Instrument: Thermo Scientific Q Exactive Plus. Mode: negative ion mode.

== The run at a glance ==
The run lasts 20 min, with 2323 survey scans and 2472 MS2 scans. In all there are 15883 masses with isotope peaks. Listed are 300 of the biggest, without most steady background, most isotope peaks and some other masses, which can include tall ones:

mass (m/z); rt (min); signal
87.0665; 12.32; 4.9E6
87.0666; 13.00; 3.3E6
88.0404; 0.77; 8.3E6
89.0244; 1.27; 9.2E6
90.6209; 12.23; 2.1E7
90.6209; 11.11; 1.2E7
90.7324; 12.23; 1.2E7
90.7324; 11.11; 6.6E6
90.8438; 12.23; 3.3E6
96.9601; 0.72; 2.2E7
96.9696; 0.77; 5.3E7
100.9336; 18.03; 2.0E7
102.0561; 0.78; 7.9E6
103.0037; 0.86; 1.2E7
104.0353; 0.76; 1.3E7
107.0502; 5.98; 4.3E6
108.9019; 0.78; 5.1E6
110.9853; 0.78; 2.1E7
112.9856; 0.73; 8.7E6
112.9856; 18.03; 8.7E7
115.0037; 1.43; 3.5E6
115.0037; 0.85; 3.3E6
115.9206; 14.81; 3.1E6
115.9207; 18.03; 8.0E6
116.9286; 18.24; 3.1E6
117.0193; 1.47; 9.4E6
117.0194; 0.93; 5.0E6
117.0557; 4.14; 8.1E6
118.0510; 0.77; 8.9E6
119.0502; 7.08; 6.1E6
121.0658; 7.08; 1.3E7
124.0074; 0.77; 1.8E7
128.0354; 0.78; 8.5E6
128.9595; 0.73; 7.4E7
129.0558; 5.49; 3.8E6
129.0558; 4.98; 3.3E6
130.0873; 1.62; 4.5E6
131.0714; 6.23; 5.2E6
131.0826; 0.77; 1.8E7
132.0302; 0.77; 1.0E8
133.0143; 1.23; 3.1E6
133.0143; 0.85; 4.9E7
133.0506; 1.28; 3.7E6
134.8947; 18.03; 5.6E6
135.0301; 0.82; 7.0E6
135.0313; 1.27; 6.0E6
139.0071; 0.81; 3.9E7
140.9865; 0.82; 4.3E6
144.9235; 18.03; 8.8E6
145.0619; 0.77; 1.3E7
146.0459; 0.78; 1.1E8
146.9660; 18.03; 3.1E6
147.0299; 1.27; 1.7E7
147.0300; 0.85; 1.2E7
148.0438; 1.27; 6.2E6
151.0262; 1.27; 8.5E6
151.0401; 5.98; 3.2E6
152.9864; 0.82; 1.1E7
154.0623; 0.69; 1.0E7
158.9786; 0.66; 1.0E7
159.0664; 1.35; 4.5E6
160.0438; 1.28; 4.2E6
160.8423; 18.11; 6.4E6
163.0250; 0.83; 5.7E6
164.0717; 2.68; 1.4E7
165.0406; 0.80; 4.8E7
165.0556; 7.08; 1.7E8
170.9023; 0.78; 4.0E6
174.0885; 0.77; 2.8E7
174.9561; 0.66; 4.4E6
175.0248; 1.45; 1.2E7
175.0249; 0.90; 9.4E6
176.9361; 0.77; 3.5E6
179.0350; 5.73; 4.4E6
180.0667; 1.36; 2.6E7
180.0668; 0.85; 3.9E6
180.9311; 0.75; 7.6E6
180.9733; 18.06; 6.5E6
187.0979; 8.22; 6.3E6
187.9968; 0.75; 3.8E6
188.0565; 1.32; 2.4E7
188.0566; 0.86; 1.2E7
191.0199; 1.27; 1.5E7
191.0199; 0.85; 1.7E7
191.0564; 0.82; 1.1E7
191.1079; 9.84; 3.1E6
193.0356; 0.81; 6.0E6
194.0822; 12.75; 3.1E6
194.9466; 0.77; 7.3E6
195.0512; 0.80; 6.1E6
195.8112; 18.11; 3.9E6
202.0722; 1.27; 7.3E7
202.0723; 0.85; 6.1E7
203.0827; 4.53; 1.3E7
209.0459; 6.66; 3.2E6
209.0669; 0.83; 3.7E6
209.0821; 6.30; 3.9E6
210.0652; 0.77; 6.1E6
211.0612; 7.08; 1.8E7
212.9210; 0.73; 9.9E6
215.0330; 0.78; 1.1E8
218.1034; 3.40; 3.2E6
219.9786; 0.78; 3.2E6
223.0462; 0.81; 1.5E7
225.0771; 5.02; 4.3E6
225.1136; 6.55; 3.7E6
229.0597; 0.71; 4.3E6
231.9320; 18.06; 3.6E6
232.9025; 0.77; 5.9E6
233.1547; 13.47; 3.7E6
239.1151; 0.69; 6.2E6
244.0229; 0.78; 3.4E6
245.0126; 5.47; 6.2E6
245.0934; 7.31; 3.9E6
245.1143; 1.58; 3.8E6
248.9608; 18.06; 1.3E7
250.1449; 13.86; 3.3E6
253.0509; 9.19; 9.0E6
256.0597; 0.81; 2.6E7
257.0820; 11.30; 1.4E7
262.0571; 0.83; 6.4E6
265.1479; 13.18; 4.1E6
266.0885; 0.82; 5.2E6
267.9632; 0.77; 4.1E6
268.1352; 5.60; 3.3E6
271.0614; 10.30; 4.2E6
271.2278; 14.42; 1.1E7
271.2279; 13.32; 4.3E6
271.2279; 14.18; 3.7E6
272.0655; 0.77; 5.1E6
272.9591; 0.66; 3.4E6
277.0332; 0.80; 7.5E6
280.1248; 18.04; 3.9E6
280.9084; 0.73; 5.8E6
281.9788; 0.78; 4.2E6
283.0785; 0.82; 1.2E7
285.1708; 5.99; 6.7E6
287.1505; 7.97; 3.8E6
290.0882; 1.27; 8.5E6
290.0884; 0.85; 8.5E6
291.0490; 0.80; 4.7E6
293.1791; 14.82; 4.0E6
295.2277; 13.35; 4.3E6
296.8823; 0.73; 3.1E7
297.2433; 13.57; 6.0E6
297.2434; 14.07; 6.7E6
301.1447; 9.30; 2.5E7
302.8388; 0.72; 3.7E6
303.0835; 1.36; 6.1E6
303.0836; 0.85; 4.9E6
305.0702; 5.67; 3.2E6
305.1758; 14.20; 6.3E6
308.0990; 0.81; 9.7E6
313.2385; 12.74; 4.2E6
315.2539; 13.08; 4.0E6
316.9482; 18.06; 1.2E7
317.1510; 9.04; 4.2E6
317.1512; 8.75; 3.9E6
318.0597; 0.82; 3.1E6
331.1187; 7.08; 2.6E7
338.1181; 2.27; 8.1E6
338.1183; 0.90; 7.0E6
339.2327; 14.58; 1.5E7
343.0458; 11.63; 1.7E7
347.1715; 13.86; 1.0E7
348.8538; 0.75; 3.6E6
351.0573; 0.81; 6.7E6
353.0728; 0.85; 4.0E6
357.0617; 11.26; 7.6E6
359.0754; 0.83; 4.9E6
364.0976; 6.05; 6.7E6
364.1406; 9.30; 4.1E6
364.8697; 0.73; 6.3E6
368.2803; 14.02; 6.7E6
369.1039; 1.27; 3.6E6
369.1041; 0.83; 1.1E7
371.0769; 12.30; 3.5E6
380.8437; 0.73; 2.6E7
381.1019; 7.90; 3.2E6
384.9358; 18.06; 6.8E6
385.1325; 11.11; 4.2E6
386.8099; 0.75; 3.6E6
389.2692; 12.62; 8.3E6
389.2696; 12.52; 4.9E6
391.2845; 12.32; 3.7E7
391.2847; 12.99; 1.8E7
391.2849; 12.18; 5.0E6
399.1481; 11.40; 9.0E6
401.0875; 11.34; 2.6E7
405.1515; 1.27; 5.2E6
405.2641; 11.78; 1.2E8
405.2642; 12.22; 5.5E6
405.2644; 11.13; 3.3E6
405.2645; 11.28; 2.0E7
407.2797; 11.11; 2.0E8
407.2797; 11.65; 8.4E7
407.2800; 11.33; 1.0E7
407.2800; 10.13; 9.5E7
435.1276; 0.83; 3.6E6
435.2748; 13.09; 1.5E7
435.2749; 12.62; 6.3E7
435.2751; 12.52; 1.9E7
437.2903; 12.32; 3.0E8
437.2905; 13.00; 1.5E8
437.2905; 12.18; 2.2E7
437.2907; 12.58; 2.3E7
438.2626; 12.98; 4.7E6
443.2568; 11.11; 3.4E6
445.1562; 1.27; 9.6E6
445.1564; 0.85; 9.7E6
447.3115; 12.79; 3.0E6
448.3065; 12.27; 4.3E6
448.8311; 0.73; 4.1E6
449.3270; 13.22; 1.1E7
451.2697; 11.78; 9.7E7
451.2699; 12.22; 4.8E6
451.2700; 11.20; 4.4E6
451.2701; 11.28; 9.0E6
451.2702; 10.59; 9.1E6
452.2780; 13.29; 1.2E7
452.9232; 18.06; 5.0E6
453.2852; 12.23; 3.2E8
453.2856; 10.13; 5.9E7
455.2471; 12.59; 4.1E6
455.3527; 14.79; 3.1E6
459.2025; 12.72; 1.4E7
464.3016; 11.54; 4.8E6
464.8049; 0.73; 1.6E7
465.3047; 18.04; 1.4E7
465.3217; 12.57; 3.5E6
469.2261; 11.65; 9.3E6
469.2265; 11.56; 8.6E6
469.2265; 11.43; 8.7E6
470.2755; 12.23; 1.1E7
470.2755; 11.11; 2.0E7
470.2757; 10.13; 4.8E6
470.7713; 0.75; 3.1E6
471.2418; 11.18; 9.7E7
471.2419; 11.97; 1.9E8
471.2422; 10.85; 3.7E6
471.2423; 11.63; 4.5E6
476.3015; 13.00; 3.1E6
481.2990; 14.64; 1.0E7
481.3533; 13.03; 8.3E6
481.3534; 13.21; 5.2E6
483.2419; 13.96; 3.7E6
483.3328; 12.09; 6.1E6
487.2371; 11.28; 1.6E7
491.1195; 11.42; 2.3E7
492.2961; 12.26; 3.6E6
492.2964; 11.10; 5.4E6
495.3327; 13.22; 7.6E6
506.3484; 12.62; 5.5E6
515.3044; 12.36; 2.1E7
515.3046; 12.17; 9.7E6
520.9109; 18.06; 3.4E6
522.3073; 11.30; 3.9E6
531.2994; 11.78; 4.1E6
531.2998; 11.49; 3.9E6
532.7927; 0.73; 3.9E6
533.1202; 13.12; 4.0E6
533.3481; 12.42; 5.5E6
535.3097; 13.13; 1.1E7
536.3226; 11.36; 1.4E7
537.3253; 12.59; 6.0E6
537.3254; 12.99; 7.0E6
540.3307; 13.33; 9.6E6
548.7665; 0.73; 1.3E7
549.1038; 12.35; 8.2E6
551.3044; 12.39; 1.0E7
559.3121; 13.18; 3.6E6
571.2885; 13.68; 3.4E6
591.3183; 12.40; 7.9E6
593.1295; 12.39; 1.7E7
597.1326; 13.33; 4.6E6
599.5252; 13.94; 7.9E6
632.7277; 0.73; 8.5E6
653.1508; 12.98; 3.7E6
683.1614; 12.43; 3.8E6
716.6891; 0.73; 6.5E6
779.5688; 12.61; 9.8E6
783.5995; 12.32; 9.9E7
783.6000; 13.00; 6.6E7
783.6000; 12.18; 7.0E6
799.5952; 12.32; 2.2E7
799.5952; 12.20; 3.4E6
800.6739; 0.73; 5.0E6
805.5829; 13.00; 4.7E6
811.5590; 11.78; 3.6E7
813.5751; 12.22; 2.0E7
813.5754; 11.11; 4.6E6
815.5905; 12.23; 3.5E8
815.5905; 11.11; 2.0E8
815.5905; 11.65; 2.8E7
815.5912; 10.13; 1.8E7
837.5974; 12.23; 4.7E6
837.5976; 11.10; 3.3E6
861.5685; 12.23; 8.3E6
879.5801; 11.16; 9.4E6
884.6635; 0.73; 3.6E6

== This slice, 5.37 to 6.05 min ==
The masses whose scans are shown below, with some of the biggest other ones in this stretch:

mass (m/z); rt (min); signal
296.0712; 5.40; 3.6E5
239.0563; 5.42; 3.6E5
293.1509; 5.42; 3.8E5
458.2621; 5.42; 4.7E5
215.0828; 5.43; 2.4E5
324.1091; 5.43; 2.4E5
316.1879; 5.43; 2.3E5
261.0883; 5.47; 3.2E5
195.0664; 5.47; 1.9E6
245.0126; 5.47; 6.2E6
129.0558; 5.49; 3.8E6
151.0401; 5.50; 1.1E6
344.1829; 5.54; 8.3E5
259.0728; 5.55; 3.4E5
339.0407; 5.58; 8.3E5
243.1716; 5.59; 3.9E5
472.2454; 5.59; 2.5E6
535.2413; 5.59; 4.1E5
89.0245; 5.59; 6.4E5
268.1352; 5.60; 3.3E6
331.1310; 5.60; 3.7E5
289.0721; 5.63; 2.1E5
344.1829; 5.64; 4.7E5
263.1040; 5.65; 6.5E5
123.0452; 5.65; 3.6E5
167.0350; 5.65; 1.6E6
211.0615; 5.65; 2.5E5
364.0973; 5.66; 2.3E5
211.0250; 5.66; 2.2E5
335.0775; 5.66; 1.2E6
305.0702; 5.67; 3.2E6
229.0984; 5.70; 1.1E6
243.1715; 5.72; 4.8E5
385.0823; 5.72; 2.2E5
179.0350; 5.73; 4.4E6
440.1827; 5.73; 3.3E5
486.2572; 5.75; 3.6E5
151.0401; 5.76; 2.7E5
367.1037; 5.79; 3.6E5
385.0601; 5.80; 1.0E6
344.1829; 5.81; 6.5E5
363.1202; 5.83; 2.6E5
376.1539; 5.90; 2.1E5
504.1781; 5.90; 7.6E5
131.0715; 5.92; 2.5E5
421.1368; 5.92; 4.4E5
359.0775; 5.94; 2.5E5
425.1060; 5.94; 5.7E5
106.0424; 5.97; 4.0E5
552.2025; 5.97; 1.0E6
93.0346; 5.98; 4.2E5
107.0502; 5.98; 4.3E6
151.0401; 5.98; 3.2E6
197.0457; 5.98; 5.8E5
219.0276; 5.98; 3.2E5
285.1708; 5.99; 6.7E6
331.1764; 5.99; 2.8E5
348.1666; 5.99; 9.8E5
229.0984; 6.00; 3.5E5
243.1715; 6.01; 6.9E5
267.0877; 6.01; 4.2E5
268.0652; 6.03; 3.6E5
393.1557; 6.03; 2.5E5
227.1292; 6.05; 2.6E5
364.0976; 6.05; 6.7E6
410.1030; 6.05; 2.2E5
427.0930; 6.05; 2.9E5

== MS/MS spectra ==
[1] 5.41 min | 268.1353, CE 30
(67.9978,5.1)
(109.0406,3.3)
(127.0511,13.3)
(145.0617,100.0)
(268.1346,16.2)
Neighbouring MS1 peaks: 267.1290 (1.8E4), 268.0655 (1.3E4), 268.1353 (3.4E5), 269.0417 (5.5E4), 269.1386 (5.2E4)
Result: No confident formula. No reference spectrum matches.

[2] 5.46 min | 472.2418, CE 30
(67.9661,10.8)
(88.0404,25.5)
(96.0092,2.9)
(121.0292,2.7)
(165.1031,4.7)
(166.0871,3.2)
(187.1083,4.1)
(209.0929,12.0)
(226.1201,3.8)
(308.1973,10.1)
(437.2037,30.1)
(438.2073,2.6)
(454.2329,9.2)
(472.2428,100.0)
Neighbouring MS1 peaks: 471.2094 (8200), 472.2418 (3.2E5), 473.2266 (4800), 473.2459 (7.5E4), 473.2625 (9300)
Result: C20H34N5O8-; most likely C20H35N5O8 as [M-H]-. No structure assigned. Confidence 0.95. Class: Polypeptides.
Peak formulas, by exact mass:
  m/z 472.2428 C20H34N5O8- precursor
  m/z 437.2037 C20H29N4O7- loss of H2O + NH3
  m/z 308.1973 C16H26N3O3-
  m/z 226.1201 C10H16N3O3-
  m/z 209.0929 C10H13N2O3-
  m/z 187.1083 C8H15N2O3-
  m/z 166.0871 C9H12NO2-
  m/z 165.1031 C9H13N2O-
  m/z 121.0292 C7H5O2-
  m/z 96.0092 C4H2NO2-
  m/z 88.0404 C3H6NO2-

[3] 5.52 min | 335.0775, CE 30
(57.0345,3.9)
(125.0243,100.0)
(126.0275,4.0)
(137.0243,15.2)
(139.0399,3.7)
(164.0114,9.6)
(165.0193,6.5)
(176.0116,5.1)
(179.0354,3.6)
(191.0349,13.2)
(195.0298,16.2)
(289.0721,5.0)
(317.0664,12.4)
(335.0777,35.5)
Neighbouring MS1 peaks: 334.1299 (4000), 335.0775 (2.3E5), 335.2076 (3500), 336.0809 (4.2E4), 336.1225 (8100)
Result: The ion is C16H15O8-. Confidence 1.00.
Peak formulas, by exact mass:
  m/z 335.0777 C16H15O8- precursor
  m/z 317.0664 C16H13O7- loss of H2O
  m/z 289.0721 C15H13O6- loss of CH2O2
  m/z 195.0298 C9H7O5-
  m/z 191.0349 C10H7O4-
  m/z 165.0193 C8H5O4-
  m/z 137.0243 C7H5O3-
  m/z 125.0243 C6H5O3-

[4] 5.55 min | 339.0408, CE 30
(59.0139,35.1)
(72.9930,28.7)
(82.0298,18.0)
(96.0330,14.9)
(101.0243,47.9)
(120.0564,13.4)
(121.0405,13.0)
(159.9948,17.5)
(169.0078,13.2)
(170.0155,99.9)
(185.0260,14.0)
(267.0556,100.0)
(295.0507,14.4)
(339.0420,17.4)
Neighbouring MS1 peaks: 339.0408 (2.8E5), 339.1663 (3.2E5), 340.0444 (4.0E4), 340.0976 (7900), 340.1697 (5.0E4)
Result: Tentative formulas, best first: C12H11N4O6S-, score 0.87. If right, neutral C12H12N4O6S, [M-H]-. Assuming C12H11N4O6S-: fragment formulas: 295.0507 C11H11N4O4S-, 267.0556 C10H11N4O3S-, 169.0078 C6H5N2O2S-, 121.0405 C6H5N2O-, 120.0564 C6H6N3-, 101.0243 C4H5O3-, 82.0298 C4H4NO-, 72.9930 C2HO3-, 59.0139 C2H3O2-. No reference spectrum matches. The spectrum may be mixed.

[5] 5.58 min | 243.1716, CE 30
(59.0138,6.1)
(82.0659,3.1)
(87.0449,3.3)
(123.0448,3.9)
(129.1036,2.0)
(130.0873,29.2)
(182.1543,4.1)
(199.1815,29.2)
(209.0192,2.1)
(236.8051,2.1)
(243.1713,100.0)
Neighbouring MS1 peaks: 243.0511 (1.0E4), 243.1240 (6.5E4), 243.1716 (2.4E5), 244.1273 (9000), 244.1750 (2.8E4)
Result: The ion is C12H23N2O3-. Confidence 1.00. Class: Carboxylic acids and derivatives.
Peak formulas, by exact mass:
  m/z 243.1713 C12H23N2O3- precursor
  m/z 199.1815 C11H23N2O- loss of CO2
  m/z 182.1543 C11H20NO- loss of CH3NO2
  m/z 130.0873 C6H12NO2-
  m/z 129.1036 C6H13N2O-
  m/z 123.0448 C7H7O2-
  m/z 87.0449 C4H7O2-
  m/z 82.0659 C5H8N-
  m/z 59.0138 C2H3O2-

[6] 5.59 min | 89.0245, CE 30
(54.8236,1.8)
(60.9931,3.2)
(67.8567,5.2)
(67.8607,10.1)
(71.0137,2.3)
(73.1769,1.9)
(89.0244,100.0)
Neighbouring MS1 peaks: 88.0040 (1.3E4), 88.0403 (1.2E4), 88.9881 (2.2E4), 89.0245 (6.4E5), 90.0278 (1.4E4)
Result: The ion is C3H5O3-. A better scan would help confirm this.

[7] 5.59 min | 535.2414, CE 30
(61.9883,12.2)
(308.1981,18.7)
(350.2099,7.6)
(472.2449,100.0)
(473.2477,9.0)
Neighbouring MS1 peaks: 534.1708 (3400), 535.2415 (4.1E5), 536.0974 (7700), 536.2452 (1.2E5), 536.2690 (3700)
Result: Appears at about the same time as scan 2, and together they fit one molecule, C20H35N5O8, as [M-H]- there and [M+NO3]- here. Going by this scan only: Tentative formulas, best first: C25H35N4O9-, score 0.20. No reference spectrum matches.

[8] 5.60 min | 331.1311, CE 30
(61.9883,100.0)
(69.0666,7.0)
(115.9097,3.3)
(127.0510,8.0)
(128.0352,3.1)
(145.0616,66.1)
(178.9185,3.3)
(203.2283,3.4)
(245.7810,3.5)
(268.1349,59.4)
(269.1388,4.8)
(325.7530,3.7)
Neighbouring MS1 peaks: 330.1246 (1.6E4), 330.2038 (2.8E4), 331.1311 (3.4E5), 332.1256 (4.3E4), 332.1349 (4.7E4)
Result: Tentative formulas, best first: C17H19N2O5-, score 0.26. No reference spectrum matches.

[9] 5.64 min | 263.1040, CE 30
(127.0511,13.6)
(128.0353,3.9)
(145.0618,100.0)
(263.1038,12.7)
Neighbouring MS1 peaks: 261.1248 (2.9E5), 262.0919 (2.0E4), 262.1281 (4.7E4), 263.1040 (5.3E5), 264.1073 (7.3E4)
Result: Putatively Phenylacetylglutamine (C13H16N2O4, [M-H]-): NC(=O)CCC(NC(=O)Cc1ccccc1)C(=O)O. Compound class: Carboxylic acids and derivatives.
Peak formulas, by exact mass:
  m/z 263.1038 C13H15N2O4- precursor
  m/z 145.0618 C5H9N2O3- (*NC(CCC(N)=O)C(=O)O)
  m/z 128.0353 C5H6NO3- (*C(CCC(N)=O)C(=O)O)
  m/z 127.0511 C5H7N2O2-

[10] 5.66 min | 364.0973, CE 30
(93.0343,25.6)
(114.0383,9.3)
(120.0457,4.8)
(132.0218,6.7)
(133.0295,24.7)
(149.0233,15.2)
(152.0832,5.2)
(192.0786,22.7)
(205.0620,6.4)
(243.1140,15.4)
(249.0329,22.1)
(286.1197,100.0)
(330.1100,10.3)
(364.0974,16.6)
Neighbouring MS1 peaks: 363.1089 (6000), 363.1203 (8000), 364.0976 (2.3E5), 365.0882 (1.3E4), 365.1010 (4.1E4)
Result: C16H18N3O5S-; most likely C16H19N3O5S as [M-H]-. No structure assigned. Confidence 0.99.
Chance of each structure for C16H19N3O5S [M-H]-:
  29% Amoxicillin, CC1(C)SC2C(NC(=O)C(N)c3ccc(O)cc3)C(=O)N2C1C(=O)O
  20% amoxicillin diketopiperazine, CC1(C)SC(C2NC(=O)C(c3ccc(O)cc3)NC2=O)NC1C(=O)O
  51% not listed
Peak formulas, by exact mass:
  m/z 364.0974 C16H18N3O5S- precursor
  m/z 330.1100 C16H16N3O5- loss of H2S
  m/z 286.1197 C15H16N3O3- loss of CH2O2S
  m/z 249.0329 C11H9N2O3S-
  m/z 243.1140 C14H15N2O2-
  m/z 205.0620 C10H9N2O3-
  m/z 152.0832 C7H10N3O-
  m/z 133.0295 C8H5O2-
  m/z 120.0457 C7H6NO-
  m/z 114.0383 C5H8NS-
  m/z 93.0343 C6H5O-

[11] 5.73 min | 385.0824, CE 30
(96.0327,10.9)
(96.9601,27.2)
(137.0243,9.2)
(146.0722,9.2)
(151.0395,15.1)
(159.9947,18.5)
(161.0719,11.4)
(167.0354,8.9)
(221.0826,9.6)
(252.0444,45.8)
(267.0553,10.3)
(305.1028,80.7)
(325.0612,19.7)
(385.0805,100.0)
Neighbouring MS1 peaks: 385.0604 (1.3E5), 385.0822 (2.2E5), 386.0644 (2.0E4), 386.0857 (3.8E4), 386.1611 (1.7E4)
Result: Precursor loses C2H4O2 to 325.0612. No confident formula. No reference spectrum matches.

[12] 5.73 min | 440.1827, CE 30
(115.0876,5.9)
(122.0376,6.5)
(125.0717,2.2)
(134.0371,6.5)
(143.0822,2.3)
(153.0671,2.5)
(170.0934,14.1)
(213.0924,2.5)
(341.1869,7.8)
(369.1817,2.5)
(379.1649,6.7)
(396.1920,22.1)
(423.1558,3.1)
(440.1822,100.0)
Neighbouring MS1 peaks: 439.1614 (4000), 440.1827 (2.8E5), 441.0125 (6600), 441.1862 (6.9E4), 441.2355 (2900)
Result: Tentative composition C23H26N3O6-. Confidence 0.51.
Peak formulas, by exact mass:
  m/z 440.1822 C23H26N3O6- precursor
  m/z 423.1558 C23H23N2O6- loss of NH3
  m/z 396.1920 C22H26N3O4- loss of CO2
  m/z 379.1649 C22H23N2O4- loss of CH3NO2
  m/z 369.1817 C21H25N2O4- loss of C2HNO2
  m/z 341.1869 C20H25N2O3- loss of C3HNO3
  m/z 213.0924 C14H13O2-
  m/z 170.0934 C7H12N3O2-
  m/z 153.0671 C7H9N2O2-
  m/z 143.0822 C6H11N2O2-
  m/z 134.0371 C8H6O2-•
  m/z 125.0717 C6H9N2O-
  m/z 122.0376 C7H6O2-•
  m/z 115.0876 C5H11N2O-

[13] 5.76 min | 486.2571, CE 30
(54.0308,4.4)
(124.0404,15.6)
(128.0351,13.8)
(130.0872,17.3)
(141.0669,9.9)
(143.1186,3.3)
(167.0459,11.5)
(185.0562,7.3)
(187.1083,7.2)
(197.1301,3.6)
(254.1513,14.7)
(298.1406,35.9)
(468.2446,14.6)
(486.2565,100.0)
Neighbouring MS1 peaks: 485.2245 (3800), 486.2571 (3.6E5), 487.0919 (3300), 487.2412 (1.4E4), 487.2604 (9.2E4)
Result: Tentative composition C21H36N5O8-. Confidence 0.67.
Peak formulas, by exact mass:
  m/z 486.2565 C21H36N5O8- precursor
  m/z 468.2446 C21H34N5O7- loss of H2O
  m/z 298.1406 C13H20N3O5-
  m/z 254.1513 C12H20N3O3-
  m/z 197.1301 C10H17N2O2-
  m/z 187.1083 C8H15N2O3-
  m/z 185.0562 C7H9N2O4-
  m/z 167.0459 C7H7N2O3-
  m/z 143.1186 C7H15N2O-
  m/z 141.0669 C6H9N2O2-
  m/z 130.0872 C6H12NO2-
  m/z 128.0351 C5H6NO3-
  m/z 124.0404 C6H6NO2-

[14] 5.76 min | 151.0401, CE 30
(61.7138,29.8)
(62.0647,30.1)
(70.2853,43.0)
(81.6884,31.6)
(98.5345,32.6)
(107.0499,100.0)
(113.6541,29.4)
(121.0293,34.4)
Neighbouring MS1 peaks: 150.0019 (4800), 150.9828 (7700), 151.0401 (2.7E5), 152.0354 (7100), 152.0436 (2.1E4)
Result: C8H7O3-; most likely C8H8O3 as [M-H]-. No structure assigned. Some main peaks are unassigned, so the spectrum may be mixed.

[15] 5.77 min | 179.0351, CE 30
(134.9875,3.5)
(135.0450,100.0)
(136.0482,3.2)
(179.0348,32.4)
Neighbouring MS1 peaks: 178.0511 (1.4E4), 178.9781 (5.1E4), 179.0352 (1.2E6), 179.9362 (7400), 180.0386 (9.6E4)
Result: [M-H]- of C9H8O4, probably Caffeic acid, O=C(O)C=Cc1ccc(O)c(O)c1. Confidence 0.86. Class: Cinnamic acids and derivatives.
Chance of each structure for C9H8O4 [M-H]-:
  86% Caffeic acid, O=C(O)C=Cc1ccc(O)c(O)c1
  14% not listed
Peak formulas, by exact mass:
  m/z 179.0348 C9H7O4- precursor
  m/z 135.0450 C8H7O2- loss of CO2

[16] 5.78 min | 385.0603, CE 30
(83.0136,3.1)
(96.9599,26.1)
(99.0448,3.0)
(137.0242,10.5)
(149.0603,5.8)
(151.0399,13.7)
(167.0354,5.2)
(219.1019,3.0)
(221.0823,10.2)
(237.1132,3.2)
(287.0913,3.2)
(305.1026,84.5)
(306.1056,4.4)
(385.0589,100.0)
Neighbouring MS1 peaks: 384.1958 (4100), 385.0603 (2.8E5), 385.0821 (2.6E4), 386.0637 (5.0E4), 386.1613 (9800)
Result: C16H17O9S-; most likely C16H18O9S as [M-H]-. No structure assigned. Confidence 0.99.
Peak formulas, by exact mass:
  m/z 385.0589 C16H17O9S- precursor
  m/z 305.1026 C16H17O6- loss of SO3
  m/z 221.0823 C12H13O4-
  m/z 167.0354 C8H7O4-
  m/z 151.0399 C8H7O3-
  m/z 149.0603 C9H9O2-
  m/z 137.0242 C7H5O3-
  m/z 96.9599 HO4S-

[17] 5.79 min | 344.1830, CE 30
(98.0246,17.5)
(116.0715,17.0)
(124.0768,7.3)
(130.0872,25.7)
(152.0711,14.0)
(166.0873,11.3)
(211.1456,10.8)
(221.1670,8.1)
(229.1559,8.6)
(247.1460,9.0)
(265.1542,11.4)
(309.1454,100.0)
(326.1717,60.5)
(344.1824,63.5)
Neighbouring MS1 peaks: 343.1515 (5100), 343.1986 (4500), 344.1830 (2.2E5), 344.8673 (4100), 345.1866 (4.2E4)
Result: Tentatively Asp-Leu-Val, CC(C)CC(NC(=O)C(N)CC(=O)O)C(=O)NC(C(=O)O)C(C)C or a related isomer (C15H27N3O6, [M-H]-). Confidence 0.50. Class: Polypeptides.
Chance of each structure for C15H27N3O6 [M-H]-:
  8% Asp-Leu-Val, CC(C)CC(NC(=O)C(N)CC(=O)O)C(=O)NC(C(=O)O)C(C)C
  7% Asp-Val-Ile, CCC(C)C(NC(=O)C(NC(=O)C(N)CC(=O)O)C(C)C)C(=O)O
  6% Asp-Val-Leu, CC(C)CC(NC(=O)C(NC(=O)C(N)CC(=O)O)C(C)C)C(=O)O
  4% Asp-Ile-Val, CCC(C)C(NC(=O)C(N)CC(=O)O)C(=O)NC(C(=O)O)C(C)C
  75% not listed
Peak formulas, by exact mass:
  m/z 344.1824 C15H26N3O6- precursor
  m/z 326.1717 C15H24N3O5- loss of H2O
  m/z 309.1454 C15H21N2O5- loss of H2O + NH3
  m/z 247.1460 C14H19N2O2-
  m/z 229.1559 C11H21N2O3-
  m/z 211.1456 C11H19N2O2-
  m/z 166.0873 C9H12NO2-
  m/z 152.0711 C8H10NO2-
  m/z 130.0872 C6H12NO2-
  m/z 124.0768 C7H10NO-
  m/z 116.0715 C5H10NO2-
  m/z 98.0246 C4H4NO2-

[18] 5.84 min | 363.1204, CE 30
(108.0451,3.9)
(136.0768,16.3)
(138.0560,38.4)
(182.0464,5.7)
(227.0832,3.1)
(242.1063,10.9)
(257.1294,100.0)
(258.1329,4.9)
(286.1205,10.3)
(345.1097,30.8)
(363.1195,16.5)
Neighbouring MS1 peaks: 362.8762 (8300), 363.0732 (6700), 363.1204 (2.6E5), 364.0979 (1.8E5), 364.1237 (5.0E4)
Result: Tentative composition C17H19N2O7-. Confidence 0.57.
Peak formulas, by exact mass:
  m/z 363.1195 C17H19N2O7- precursor
  m/z 345.1097 C17H17N2O6- loss of H2O
  m/z 257.1294 C15H17N2O2-
  m/z 242.1063 C14H14N2O2-•
  m/z 182.0464 C8H8NO4-
  m/z 138.0560 C7H8NO2-
  m/z 136.0768 C8H10NO-

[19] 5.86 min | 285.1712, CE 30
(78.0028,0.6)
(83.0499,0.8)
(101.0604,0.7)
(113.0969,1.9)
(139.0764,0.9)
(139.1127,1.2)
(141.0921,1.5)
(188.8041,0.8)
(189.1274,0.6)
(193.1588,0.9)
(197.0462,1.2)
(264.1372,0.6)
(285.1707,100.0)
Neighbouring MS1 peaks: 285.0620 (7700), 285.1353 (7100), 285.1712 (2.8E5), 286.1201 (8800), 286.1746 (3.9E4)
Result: Tentative composition C15H25O5-. Confidence 0.76.
Chance of each structure for C15H26O5 [M-H]-:
  13% CC(C)CC(=O)C1(O)OC2C(CCC(C)(O)C2O)C1C
  87% not listed
Peak formulas, by exact mass:
  m/z 285.1707 C15H25O5- precursor
  m/z 193.1588 C13H21O- loss of C2H4O4
  m/z 189.1274 C13H17O-
  m/z 141.0921 C8H13O2-
  m/z 139.1127 C9H15O-
  m/z 139.0764 C8H11O2-
  m/z 113.0969 C7H13O-
  m/z 101.0604 C5H9O2-
  m/z 83.0499 C5H7O-

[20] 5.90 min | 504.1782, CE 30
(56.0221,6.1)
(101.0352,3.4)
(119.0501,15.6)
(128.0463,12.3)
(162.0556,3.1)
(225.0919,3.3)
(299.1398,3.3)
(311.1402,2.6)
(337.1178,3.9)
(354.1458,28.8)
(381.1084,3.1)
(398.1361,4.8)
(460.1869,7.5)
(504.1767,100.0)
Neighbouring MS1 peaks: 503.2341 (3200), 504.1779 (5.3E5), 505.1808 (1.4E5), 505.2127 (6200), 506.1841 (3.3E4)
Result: Precursor loses CO2 to 460.1869. Tentative formulas, best first: C27H26N3O7-, score 0.74. If right, neutral C27H27N3O7, [M-H]-. Assuming C27H26N3O7-: assigned product ions: 460.1869 C26H26N3O5-, 398.1361 C20H20N3O6-, 381.1084 C20H17N2O6-, 354.1458 C19H20N3O4-, 337.1178 C19H17N2O4-, 311.1402 C18H19N2O3-, 299.1398 C17H19N2O3-, 225.0919 C15H13O2-, 162.0556 C9H8NO2-, 128.0463 C4H6N3O2-, 119.0501 C8H7O-, 101.0352 C3H5N2O2-. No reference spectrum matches.

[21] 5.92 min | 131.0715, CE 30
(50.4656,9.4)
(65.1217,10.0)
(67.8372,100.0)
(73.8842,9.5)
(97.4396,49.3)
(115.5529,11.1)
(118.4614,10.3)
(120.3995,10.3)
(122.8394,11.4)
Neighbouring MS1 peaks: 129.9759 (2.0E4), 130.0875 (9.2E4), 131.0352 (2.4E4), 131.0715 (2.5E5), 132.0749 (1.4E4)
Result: The ion is C6H11O3-. A better scan would help confirm this. Some main peaks are unassigned, so the spectrum may be mixed.

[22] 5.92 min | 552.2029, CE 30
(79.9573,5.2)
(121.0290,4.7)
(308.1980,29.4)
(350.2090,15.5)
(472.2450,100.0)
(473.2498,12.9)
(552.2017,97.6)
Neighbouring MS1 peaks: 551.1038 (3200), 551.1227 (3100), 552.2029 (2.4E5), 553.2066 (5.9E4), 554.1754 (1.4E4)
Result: C25H34N3O9S-; most likely C25H35N3O9S as [M-H]-. No structure assigned. Confidence 0.99. Class: Organic sulfuric acids and derivatives.
Peak formulas, by exact mass:
  m/z 552.2017 C25H34N3O9S- precursor
  m/z 472.2450 C25H34N3O6- loss of SO3
  m/z 350.2090 C18H28N3O4-
  m/z 308.1980 C16H26N3O3-
  m/z 121.0290 C7H5O2-

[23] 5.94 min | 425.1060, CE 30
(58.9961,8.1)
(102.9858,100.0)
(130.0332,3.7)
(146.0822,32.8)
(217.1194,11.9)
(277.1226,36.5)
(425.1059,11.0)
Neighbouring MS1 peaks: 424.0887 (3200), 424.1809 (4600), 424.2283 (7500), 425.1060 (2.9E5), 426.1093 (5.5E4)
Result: Tentative formulas, best first: C15H25N2O8S2-, score 0.85. Assuming C15H25N2O8S2-: assigned ions: 277.1226 C11H21N2O4S-, 217.1194 C9H17N2O4-, 146.0822 C6H12NO3-, 102.9858 C3H3O2S-, 58.9961 C2H3S-. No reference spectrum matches.

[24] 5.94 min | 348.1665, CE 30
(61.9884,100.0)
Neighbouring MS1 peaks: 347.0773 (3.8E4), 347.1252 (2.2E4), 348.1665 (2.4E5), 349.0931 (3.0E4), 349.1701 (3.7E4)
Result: Appears at about the same time as scan 19, and the two masses fit one molecule, C15H26O5, as [M-H]- there and [M+NO3]- here. So this ion is probably C15H26NO8-.

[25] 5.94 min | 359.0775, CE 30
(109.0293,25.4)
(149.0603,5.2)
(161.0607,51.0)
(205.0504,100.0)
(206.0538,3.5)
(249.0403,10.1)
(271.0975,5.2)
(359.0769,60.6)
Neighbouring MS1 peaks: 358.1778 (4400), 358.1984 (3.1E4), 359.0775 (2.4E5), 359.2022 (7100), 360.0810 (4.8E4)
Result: C18H15O8-; most likely C18H16O8 as [M-H]-. No structure assigned. Confidence 1.00.
Chance of each structure for C18H16O8 [M-H]-:
  12% O=C(O)C1C(c2ccc(O)c(O)c2)C(C(=O)O)C1c1ccc(O)c(O)c1
  4% O=C(O)C1Cc2cc(O)c(O)cc2C(c2ccc(O)c(O)c2)C1C(=O)O (in silico)
  84% not listed
Peak formulas, by exact mass:
  m/z 359.0769 C18H15O8- precursor
  m/z 271.0975 C16H15O4- loss of C2O4
  m/z 249.0403 C12H9O6-
  m/z 205.0504 C11H9O4-
  m/z 161.0607 C10H9O2-
  m/z 149.0603 C9H9O2-
  m/z 109.0293 C6H5O2-

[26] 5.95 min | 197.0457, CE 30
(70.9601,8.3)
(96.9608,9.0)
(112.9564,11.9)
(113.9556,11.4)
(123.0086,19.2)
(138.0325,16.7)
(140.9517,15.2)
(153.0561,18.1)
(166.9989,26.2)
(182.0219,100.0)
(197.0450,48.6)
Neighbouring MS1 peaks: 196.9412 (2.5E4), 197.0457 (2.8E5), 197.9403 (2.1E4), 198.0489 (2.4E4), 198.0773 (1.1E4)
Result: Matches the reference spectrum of Syringic acid. Formula C9H10O5, ion [M-H]-, structure COc1cc(C(=O)O)cc(OC)c1O. Could also be 2-Hydroxy-3,4-Dimethoxybenzoic Acid (COc1ccc(C(=O)O)c(O)c1OC). Compound class: Benzenoids > Benzene and substituted derivatives.
Peak formulas, by exact mass:
  m/z 197.0450 C9H9O5- precursor
  m/z 182.0219 C8H6O5-•
  m/z 153.0561 C8H9O3- loss of CO2
  m/z 138.0325 C7H6O3-•

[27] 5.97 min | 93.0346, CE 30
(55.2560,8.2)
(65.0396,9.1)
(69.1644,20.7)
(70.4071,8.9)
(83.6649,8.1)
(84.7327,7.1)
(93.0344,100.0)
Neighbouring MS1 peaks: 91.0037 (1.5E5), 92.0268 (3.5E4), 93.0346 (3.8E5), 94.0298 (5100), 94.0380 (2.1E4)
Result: Tentative composition C6H5O-. May be an in-source fragment.

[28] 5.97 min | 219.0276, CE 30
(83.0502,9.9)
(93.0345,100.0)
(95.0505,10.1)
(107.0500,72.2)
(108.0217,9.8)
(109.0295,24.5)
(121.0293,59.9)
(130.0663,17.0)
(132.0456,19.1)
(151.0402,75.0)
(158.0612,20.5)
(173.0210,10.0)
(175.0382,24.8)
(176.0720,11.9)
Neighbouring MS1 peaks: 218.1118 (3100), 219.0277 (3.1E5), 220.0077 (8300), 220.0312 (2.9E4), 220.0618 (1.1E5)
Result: Appears at about the same time as scan 26, and the two masses fit one molecule, C9H10O5, as [M-H]- there and [M+Na-2H]- here. The ion is then C9H8NaO5-.
Peak formulas, by exact mass:
  m/z 175.0382 C8H8NaO3- loss of CO2
  m/z 173.0210 C8H6NaO3- loss of CH2O2
  m/z 151.0402 C8H7O3- loss of CHNaO2
  m/z 121.0293 C7H5O2- loss of C2H3NaO3
  m/z 109.0295 C6H5O2-
  m/z 107.0500 C7H7O-
  m/z 95.0505 C6H7O-
  m/z 93.0345 C6H5O-
  m/z 83.0502 C5H7O-

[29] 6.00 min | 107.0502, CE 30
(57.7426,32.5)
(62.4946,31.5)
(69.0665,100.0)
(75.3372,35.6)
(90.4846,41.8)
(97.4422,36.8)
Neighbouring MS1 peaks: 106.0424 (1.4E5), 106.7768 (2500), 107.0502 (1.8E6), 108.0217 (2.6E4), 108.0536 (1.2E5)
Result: The ion is C7H7O-. May be an in-source fragment. Some main peaks are unassigned, so the spectrum may be mixed.

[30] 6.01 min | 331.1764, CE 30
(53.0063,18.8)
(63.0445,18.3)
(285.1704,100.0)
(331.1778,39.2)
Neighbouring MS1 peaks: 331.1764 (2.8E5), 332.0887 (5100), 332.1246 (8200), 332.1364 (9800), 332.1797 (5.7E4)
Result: Appears at about the same time as scan 19, and the two masses fit one molecule, C15H26O5, as [M-H]- there and [M+HCOO]- here. So this ion is probably C16H27O7-.
Peak formulas, by exact mass:
  m/z 331.1778 C16H27O7- precursor
  m/z 285.1704 C15H25O5- loss of CH2O2
  m/z 63.0445 C2H7O2-

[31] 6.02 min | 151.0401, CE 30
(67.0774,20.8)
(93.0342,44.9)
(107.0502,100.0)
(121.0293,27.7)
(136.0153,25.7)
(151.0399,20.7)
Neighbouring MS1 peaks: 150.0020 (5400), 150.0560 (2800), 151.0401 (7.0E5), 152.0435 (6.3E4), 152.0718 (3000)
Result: C8H7O3-; most likely C8H8O3 as [M-H]-. No structure assigned. Confidence 0.97.
Chance of each structure for C8H8O3 [M-H]-:
  34% 3-Hydroxyphenylacetic acid, O=C(O)Cc1cccc(O)c1
  11% P-Anisic acid, COc1ccc(C(=O)O)cc1
  8% 4-hydroxyphenylacetic acid, O=C(O)Cc1ccc(O)cc1
  3% 2-Hydroxyphenylacetic acid, O=C(O)Cc1ccccc1O
  44% not listed
Peak formulas, by exact mass:
  m/z 151.0399 C8H7O3- precursor
  m/z 121.0293 C7H5O2- loss of CH2O
  m/z 107.0502 C7H7O- loss of CO2
  m/z 93.0342 C6H5O- loss of C2H2O2

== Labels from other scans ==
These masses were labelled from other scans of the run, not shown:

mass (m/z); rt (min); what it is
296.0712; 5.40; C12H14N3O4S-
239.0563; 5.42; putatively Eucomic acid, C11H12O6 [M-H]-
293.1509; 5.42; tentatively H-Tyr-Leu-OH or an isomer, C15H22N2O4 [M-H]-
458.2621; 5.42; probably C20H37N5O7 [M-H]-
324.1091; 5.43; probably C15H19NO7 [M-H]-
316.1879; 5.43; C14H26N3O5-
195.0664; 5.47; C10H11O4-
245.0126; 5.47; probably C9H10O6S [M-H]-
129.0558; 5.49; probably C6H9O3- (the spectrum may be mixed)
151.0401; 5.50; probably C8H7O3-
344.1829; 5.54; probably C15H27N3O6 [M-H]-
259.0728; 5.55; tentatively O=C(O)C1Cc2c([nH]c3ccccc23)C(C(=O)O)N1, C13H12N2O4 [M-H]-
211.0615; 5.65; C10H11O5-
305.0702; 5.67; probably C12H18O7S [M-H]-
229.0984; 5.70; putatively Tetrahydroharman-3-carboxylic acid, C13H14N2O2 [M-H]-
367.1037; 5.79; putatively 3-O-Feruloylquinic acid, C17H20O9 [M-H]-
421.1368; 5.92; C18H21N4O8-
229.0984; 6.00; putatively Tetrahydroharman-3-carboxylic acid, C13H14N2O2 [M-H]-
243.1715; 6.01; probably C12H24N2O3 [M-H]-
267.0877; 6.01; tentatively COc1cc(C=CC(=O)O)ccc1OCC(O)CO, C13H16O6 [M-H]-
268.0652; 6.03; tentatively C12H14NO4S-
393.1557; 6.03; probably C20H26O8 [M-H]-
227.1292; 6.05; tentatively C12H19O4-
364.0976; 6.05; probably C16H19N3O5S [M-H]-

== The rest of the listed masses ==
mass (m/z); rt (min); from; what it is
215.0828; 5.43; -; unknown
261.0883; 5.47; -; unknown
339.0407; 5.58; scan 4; unknown
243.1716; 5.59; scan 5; C12H23N2O3-
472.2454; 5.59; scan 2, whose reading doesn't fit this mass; unknown
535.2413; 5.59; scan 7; unknown
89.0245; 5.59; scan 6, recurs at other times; probably C3H5O3- (perhaps background, or a peak's tail)
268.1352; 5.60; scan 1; unknown
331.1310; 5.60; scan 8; unknown
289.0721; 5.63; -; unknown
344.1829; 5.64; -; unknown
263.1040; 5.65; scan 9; putatively Phenylacetylglutamine, C13H16N2O4 [M-H]-
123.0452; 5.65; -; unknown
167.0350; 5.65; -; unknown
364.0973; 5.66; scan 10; probably C16H19N3O5S [M-H]-
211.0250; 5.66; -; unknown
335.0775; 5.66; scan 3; C16H15O8-
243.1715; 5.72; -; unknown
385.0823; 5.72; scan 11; unknown
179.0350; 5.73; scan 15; likely Caffeic acid, C9H8O4 [M-H]-
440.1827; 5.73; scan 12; tentatively C23H26N3O6-
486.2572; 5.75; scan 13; tentatively C21H36N5O8-
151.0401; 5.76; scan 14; probably C8H8O3 [M-H]- (the spectrum may be mixed)
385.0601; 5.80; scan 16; probably C16H18O9S [M-H]-
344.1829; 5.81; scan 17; tentatively Asp-Leu-Val or an isomer, C15H27N3O6 [M-H]-
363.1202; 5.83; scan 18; tentatively C17H19N2O7-
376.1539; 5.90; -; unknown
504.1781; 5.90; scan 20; unknown
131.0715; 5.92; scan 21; probably C6H11O3- (the spectrum may be mixed)
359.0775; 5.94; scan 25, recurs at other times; probably C18H16O8 [M-H]- (perhaps background, or a peak's tail)
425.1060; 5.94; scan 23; unknown
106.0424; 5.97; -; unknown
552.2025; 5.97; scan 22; probably C25H35N3O9S [M-H]-
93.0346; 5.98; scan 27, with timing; C6H5O-, probably an in-source fragment of the molecule that gives 151.0401 (C8H8O3)
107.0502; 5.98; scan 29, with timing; C7H7O-, probably an in-source fragment of the molecule that gives 151.0401 (C8H8O3)
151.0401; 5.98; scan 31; probably C8H8O3 [M-H]-
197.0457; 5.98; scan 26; putatively Syringic acid or an isomer, C9H10O5 [M-H]-
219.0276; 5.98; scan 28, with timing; probably [M+Na-2H]- of the molecule that gives 197.0457 (putatively Syringic acid or an isomer)
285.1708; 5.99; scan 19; tentatively C15H25O5-, which with 331.1764 and 348.1666 fits [M-H]- of C15H26O5
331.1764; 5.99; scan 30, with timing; probably [M+HCOO]- of the molecule that gives 285.1708 (tentatively C15H26O5)
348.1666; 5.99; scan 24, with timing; probably [M+NO3]- of the molecule that gives 285.1708 (tentatively C15H26O5)
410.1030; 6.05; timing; probably [M+HCOO]- of the molecule that gives 364.0976 (C16H19N3O5S)
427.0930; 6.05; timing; probably [M+NO3]- of the molecule that gives 364.0976 (C16H19N3O5S)

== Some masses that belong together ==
- At 5.98 min, 2 masses probably come from one molecule, putatively Syringic acid or an isomer (C9H10O5): 197.0457 [M-H]- and 219.0276 [M+Na-2H]-.
- At 5.98 min, 3 masses probably come from one molecule, C8H8O3: 151.0401 [M-H]-, 93.0346 fragment and 107.0502 fragment.
- At 5.99 min, 3 masses probably come from one molecule, C15H26O5: 285.1708 [M-H]-, 331.1764 [M+HCOO]- and 348.1666 [M+NO3]-.
- At 6.05 min, 3 masses probably come from one molecule, C16H19N3O5S: 364.0976 [M-H]-, 410.1030 [M+HCOO]- and 427.0930 [M+NO3]-.